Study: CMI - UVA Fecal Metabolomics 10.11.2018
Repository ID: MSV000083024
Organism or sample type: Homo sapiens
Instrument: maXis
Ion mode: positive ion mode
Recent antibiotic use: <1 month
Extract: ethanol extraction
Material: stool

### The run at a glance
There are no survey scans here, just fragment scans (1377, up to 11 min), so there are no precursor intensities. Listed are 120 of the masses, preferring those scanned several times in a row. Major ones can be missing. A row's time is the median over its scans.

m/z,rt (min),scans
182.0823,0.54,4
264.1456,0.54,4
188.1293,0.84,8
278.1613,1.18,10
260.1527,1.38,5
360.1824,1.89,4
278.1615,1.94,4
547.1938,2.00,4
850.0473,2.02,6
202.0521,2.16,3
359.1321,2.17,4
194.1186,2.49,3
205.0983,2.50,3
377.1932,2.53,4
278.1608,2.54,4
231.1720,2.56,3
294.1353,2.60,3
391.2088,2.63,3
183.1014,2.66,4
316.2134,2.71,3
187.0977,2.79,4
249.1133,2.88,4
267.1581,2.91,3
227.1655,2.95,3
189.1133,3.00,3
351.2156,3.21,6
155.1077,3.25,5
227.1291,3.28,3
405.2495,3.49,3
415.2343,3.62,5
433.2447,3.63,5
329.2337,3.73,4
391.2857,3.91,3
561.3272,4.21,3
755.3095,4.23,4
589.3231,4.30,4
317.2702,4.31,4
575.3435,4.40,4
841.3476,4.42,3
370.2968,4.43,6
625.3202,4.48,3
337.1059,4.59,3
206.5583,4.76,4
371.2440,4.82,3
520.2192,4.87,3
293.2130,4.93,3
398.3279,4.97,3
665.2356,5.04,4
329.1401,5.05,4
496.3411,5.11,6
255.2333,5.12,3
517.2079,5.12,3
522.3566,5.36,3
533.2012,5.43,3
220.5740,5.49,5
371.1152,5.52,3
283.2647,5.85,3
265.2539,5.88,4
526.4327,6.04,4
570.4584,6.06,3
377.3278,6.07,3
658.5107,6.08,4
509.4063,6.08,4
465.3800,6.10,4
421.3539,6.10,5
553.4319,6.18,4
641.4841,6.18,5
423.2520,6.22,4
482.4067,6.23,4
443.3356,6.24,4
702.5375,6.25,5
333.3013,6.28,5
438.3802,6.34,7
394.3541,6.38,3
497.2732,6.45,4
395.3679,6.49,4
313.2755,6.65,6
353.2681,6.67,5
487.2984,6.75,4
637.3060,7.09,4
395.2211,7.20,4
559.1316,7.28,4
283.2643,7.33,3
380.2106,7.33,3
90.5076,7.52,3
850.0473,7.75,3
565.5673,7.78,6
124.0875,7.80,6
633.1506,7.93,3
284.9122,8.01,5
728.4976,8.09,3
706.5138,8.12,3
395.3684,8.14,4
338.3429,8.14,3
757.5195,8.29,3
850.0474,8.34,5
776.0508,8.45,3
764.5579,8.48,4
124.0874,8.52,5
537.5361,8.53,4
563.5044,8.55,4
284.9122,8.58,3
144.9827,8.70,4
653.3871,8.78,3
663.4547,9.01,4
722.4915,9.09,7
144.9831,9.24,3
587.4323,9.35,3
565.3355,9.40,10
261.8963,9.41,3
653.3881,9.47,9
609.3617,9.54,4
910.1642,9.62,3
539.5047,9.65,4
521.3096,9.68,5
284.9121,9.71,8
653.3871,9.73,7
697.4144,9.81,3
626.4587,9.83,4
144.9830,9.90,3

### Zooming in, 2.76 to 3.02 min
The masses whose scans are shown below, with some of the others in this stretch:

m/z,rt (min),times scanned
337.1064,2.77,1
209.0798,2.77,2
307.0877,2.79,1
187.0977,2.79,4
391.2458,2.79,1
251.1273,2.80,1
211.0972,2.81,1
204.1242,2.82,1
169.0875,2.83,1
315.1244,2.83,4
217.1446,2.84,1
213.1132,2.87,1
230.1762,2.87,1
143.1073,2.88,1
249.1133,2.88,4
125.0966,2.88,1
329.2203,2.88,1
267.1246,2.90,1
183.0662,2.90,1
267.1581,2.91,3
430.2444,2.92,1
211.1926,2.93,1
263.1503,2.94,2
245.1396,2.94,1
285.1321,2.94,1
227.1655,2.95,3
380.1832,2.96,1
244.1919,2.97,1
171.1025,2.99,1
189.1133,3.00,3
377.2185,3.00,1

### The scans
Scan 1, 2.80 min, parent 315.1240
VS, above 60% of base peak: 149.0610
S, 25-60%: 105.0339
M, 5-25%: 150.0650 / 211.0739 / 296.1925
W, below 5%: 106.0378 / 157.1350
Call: Ion C18H19O5+, likely [M+H]+ of C18H18O5; structure open. This scan alone may not settle the call. (p = 0.76).
Peak formulas, by exact mass:
- 105.0339 = C7H5O+
- 149.0610 = C9H9O2+ loss of C9H10O3
Chance of each structure for C18H18O5 [M+H]+:
- 40% Diethylene glycol dibenzoate, O=C(OCCOCCOC(=O)c1ccccc1)c1ccccc1
- 60% something else

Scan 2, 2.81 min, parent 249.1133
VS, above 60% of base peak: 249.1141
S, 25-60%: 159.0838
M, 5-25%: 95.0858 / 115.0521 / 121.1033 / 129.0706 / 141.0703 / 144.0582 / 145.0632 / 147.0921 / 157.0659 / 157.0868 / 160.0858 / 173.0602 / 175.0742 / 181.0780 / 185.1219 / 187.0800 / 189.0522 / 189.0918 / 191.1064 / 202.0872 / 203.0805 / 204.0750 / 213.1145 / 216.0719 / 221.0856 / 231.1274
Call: Best ion formula, uncertain: C14H17O4+.

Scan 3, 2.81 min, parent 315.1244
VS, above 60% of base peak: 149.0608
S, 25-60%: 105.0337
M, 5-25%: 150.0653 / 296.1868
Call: [M+H]+ of C18H18O5; probably Diethylene glycol dibenzoate, O=C(OCCOCCOC(=O)c1ccccc1)c1ccccc1 or a near isomer. (p = 0.85).
Peak formulas, by exact mass:
- 105.0337 = C7H5O+
- 149.0608 = C9H9O2+ loss of C9H10O3
Chance of each structure for C18H18O5 [M+H]+:
- 42% Diethylene glycol dibenzoate, O=C(OCCOCCOC(=O)c1ccccc1)c1ccccc1
- 58% something else

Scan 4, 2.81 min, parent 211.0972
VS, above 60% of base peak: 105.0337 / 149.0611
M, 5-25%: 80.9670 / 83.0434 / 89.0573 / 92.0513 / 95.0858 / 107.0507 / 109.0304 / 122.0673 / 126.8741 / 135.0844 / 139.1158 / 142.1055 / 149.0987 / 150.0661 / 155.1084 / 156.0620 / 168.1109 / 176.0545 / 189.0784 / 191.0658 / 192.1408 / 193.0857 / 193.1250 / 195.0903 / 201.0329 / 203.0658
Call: Ion C11H15O4+, likely [M+H]+ of C11H14O4; structure open. (p = 0.82).
Peak formulas, by exact mass:
- 95.0858 = C7H11+ loss of C4H4O4
- 105.0337 = C7H5O+ loss of C4H10O3
- 107.0507 = C7H7O+ loss of C4H8O3
- 149.0611 = C9H9O2+ loss of C2H6O2
- 155.1084 = C9H15O2+ loss of C2O2
- 193.0857 = C11H13O3+ loss of H2O
Chance of each structure for C11H14O4 [M+H]+:
- 21% 2-(2-Hydroxyethoxy)ethyl benzoate, O=C(OCCOCCO)c1ccccc1
- 79% something else

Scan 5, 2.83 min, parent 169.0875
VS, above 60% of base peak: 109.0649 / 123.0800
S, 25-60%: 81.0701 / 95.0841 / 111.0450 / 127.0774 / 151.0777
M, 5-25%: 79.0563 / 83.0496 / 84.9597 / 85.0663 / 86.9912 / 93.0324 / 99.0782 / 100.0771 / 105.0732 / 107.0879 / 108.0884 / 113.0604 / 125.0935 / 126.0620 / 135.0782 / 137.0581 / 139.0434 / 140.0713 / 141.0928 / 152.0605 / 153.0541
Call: Losses from the precursor: NH3 to 152.0605, H2O to 151.0777, CO to 141.0928, C2H2O to 127.0774. Small ions: 141.0928 C8H13O2+, 100.0771 C5H10NO+, 85.0663 C5H9O+, 81.0701 C6H9+.

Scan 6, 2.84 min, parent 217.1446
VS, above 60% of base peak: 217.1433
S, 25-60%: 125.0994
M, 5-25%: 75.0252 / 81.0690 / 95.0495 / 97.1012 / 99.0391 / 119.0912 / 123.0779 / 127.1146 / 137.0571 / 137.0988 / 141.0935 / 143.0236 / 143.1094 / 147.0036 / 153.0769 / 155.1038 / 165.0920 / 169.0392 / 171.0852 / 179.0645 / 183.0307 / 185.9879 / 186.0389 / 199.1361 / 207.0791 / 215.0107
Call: Small ions: 97.1012 C7H13+.

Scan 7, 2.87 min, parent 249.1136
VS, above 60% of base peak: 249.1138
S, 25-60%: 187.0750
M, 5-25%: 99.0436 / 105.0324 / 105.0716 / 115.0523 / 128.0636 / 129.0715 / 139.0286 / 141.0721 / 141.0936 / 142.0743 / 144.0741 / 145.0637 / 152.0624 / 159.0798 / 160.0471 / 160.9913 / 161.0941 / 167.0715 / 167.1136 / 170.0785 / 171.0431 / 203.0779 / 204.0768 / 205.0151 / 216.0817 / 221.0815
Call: Best ion formula, uncertain: C14H17O4+.

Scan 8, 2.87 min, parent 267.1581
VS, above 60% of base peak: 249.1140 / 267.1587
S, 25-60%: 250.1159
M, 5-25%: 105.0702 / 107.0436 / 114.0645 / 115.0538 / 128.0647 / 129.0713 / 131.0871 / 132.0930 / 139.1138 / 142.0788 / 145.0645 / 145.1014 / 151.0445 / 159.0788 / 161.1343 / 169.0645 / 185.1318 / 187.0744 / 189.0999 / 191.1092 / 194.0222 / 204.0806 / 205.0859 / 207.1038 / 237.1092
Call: Best ion formula, uncertain: C15H23O4+. This scan alone may not settle the call.

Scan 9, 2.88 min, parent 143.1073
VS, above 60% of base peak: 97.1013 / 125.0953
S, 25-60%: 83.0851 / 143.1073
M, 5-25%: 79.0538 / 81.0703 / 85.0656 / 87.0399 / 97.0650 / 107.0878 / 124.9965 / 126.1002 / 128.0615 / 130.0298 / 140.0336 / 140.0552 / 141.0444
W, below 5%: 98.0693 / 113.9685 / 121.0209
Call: The ion is C8H15O2+. This scan alone may not settle the call. (p = 0.98).
Peak formulas, by exact mass:
- 79.0538 = C6H7+
- 81.0703 = C6H9+ loss of C2H6O2
- 83.0851 = C6H11+ loss of C2H4O2
- 85.0656 = C5H9O+ loss of C3H6O
- 97.0650 = C6H9O+ loss of C2H6O
- 97.1013 = C7H13+ loss of CH2O2
- 143.1073 = C8H15O2+ precursor
Chance of each structure for C8H14O2 [M+H]+:
- 22% CCCC1CCCC(=O)O1
- 13% gamma-Octanolactone, CCCCC1CCC(=O)O1
- 8% Cyclohexylacetic acid, O=C(O)CC1CCCCC1
- 57% something else

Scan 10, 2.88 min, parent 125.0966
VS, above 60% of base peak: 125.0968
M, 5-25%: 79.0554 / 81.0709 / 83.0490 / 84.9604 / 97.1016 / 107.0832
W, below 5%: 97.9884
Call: The ion is C8H13O+. May be an in-source fragment. (p = 1.00).
Peak formulas, by exact mass:
- 79.0554 = C6H7+ loss of C2H6O
- 81.0709 = C6H9+ loss of C2H4O
- 83.0490 = C5H7O+ loss of C3H6
- 97.1016 = C7H13+ loss of CO
- 125.0968 = C8H13O+ precursor

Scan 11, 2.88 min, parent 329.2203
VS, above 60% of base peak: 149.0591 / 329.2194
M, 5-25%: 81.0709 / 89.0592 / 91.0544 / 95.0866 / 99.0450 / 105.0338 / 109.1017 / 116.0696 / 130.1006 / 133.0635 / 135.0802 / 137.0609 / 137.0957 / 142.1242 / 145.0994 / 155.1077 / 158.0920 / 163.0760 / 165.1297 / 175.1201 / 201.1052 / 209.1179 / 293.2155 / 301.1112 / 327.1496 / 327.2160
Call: Ion C15H29N4O4+, likely [M+H]+ of C15H28N4O4; structure open. (p = 0.89). Likely class: Carboxylic acids and derivatives. This scan alone may not settle the call.
Peak formulas, by exact mass:
- 81.0709 = C6H9+
- 91.0544 = C7H7+
- 95.0866 = C7H11+
- 99.0450 = C5H7O2+
- 105.0338 = C7H5O+
- 109.1017 = C8H13+
- 137.0609 = C8H9O2+ loss of C7H20N4O2
- 142.1242 = C8H16NO+ loss of C7H13N3O3
- 149.0591 = C7H7N3O+•
- 155.1077 = C9H15O2+ loss of C6H14N4O2
- 158.0920 = C6H12N3O2+ loss of C9H17NO2
- 163.0760 = C10H11O2+
- 175.1201 = C6H15N4O2+ loss of C9H14O2
- 209.1179 = C12H17O3+ loss of C3H12N4O
- 329.2194 = C15H29N4O4+ precursor

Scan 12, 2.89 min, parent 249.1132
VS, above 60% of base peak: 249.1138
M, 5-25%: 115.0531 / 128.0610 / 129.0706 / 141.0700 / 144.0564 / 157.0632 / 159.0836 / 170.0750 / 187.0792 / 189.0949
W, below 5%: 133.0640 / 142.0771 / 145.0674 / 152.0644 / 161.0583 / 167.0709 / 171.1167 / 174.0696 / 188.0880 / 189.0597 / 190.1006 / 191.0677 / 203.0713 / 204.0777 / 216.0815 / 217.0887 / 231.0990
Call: The ion is C14H17O4+. This scan alone may not settle the call.

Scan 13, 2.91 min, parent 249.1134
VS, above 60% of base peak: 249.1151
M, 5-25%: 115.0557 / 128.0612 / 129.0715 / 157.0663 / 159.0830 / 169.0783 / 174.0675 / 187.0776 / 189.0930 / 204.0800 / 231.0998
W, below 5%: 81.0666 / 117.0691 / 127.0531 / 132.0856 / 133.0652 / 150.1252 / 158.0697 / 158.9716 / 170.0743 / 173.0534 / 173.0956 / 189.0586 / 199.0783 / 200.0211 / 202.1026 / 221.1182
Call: The ion is C14H17O4+.

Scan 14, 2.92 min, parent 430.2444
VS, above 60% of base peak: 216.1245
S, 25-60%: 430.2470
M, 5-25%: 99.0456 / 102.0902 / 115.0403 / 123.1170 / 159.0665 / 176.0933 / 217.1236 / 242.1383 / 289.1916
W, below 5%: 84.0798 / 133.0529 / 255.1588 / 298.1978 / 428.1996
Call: Likely COC(=O)CCC(=O)OCCN1C(C)(C)CC(OC(=O)CCC(=O)OC)CC1(C)C (C21H35NO8, [M+H]+). (p = 0.75).
Peak formulas, by exact mass:
- 99.0456 = C5H7O2+
- 115.0403 = C5H7O3+ (*C(=O)CCC(=O)OC)
- 123.1170 = C9H15+
- 159.0665 = C7H11O4+ (*CCOC(=O)CCC(=O)OC)
- 176.0933 = C7H14NO4+
- 216.1245 = C10H18NO4+
- 217.1236 = C14H17O2+
- 242.1383 = C12H20NO4+ loss of C9H16O4
- 255.1588 = C14H23O4+ loss of C7H13NO4
- 430.2470 = C21H36NO8+ precursor
Chance of each structure for C21H35NO8 [M+H]+:
- 75% COC(=O)CCC(=O)OCCN1C(C)(C)CC(OC(=O)CCC(=O)OC)CC1(C)C
- 25% something else

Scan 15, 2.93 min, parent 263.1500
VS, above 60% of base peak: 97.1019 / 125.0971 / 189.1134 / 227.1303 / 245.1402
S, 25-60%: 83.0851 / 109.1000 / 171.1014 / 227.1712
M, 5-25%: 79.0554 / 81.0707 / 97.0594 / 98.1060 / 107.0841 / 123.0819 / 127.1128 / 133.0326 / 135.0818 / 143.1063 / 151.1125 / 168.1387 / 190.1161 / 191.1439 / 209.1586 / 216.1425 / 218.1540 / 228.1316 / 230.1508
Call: Likely the lipid MG 9:1;O2 (C12H22O6, [M+H]+). (p = 0.76).
Peak formulas, by exact mass:
- 79.0554 = C6H7+
- 81.0707 = C6H9+ loss of C6H14O6
- 83.0851 = C6H11+ loss of C6H12O6
- 97.1019 = C7H13+ loss of C5H10O6
- 123.0819 = C8H11O+
- 125.0971 = C8H13O+ loss of C4H10O5
- 127.1128 = C8H15O+ loss of C4H8O5
- 135.0818 = C9H11O+
- 143.1063 = C8H15O2+ loss of C4H8O4
- 151.1125 = C10H15O+
- 171.1014 = C9H15O3+ loss of C3H8O3
- 189.1134 = C9H17O4+ loss of C3H6O2
- 227.1303 = C12H19O4+ loss of 2 H2O
- 245.1402 = C12H21O5+ loss of H2O

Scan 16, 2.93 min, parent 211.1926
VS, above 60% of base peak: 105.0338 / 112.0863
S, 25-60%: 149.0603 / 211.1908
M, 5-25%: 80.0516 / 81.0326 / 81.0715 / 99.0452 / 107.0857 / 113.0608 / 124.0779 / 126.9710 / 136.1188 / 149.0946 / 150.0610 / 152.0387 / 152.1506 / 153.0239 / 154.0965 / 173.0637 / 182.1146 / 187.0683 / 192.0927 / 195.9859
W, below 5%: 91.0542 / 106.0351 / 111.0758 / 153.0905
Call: Unassigned.

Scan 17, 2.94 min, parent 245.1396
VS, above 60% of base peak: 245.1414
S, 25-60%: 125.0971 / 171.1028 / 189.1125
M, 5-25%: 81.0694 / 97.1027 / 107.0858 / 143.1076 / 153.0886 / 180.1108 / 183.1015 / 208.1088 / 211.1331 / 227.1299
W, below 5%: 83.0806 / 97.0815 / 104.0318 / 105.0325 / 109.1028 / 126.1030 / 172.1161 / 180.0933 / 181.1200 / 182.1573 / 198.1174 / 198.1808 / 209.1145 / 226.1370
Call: Comes out with scan 15, and the two masses fit one molecule, C12H22O6, as [M+H]+ there and [M+H-H2O]+ here. That would make the ion C12H21O5+.
Peak formulas, by exact mass:
- 81.0694 = C6H9+ loss of C6H12O5
- 97.1027 = C7H13+ loss of C5H8O5
- 107.0858 = C8H11+ loss of C4H10O5
- 109.1028 = C8H13+ loss of C4H8O5
- 125.0971 = C8H13O+ loss of C4H8O4
- 143.1076 = C8H15O2+ loss of C4H6O3
- 171.1028 = C9H15O3+ loss of C3H6O2
- 183.1015 = C10H15O3+ loss of C2H6O2
- 189.1125 = C9H17O4+ loss of C3H4O
- 227.1299 = C12H19O4+ loss of H2O
- 245.1414 = C12H21O5+ precursor

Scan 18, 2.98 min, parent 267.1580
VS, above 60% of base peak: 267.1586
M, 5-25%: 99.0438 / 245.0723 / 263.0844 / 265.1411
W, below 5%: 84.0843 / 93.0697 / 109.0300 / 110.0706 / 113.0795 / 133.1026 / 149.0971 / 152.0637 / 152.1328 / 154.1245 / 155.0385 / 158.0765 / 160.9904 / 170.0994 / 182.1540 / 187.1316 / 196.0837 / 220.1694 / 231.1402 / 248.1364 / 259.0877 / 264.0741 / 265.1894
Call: Best ion formula, uncertain: C15H23O4+. This scan alone may not settle the call.

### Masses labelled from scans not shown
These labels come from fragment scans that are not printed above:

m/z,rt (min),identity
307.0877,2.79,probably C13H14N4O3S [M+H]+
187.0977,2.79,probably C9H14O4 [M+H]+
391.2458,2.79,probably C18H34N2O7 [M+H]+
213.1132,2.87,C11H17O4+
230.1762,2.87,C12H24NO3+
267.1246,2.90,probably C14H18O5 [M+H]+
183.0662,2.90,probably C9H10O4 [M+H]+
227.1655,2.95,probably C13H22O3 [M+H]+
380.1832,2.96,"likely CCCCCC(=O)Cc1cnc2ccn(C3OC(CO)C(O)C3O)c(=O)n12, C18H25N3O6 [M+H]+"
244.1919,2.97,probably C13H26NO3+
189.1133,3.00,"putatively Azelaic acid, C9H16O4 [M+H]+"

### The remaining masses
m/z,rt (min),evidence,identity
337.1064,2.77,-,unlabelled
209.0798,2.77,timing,probably [M+Na]+ of the molecule that gives 187.0977 (C9H14O4)
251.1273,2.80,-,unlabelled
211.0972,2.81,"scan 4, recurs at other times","probably C11H14O4 [M+H]+ (perhaps background, or a peak's tail)"
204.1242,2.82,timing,probably [M+NH4]+ of the molecule that gives 187.0977 (C9H14O4)
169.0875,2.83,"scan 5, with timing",probably [M+H-H2O]+ of the molecule that gives 187.0977 (C9H14O4)
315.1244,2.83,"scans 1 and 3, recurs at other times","likely Diethylene glycol dibenzoate or an isomer, C18H18O5 [M+H]+, usually a lab contaminant (perhaps background, or a peak's tail)"
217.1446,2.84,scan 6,unlabelled
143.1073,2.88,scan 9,probably C8H15O2+
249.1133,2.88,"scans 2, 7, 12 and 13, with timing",probably [M+H-H2O]+ of the molecule that gives 267.1246 (C14H18O5)
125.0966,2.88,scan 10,C8H13O+
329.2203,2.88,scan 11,probably C15H28N4O4 [M+H]+
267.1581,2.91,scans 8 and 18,tentatively C15H23O4+
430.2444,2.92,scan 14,"likely COC(=O)CCC(=O)OCCN1C(C)(C)CC(OC(=O)CCC(=O)OC)CC1(C)C, C21H35NO8 [M+H]+, usually a lab contaminant"
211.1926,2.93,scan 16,unlabelled
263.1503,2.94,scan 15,"likely MG 9:1;O2, C12H22O6 [M+H]+"
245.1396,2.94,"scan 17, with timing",probably [M+H-H2O]+ of the molecule that gives 263.1503 (likely MG 9:1;O2)
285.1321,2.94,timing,probably [M+Na]+ of the molecule that gives 263.1503 (likely MG 9:1;O2)
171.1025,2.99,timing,probably [M+H-H2O]+ of the molecule that gives 189.1133 (putatively Azelaic acid)
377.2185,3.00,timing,probably [2M+H]+ of the molecule that gives 189.1133 (putatively Azelaic acid)

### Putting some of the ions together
- At 2.79 min, 4 masses probably come from one molecule, C9H14O4: 187.0977 [M+H]+, 209.0798 [M+Na]+, 204.1242 [M+NH4]+ and 169.0875 [M+H-H2O]+.
- At 2.90 min, 2 masses probably come from one molecule, C14H18O5: 267.1246 [M+H]+ and 249.1133 [M+H-H2O]+.
- At 2.94 min, 3 masses probably come from one molecule, likely MG 9:1;O2 (C12H22O6): 263.1503 [M+H]+, 285.1321 [M+Na]+ and 245.1396 [M+H-H2O]+.
- At 3.00 min, 3 masses probably come from one molecule, putatively Azelaic acid (C9H16O4): 189.1133 [M+H]+, 171.1025 [M+H-H2O]+ and 377.2185 [2M+H]+.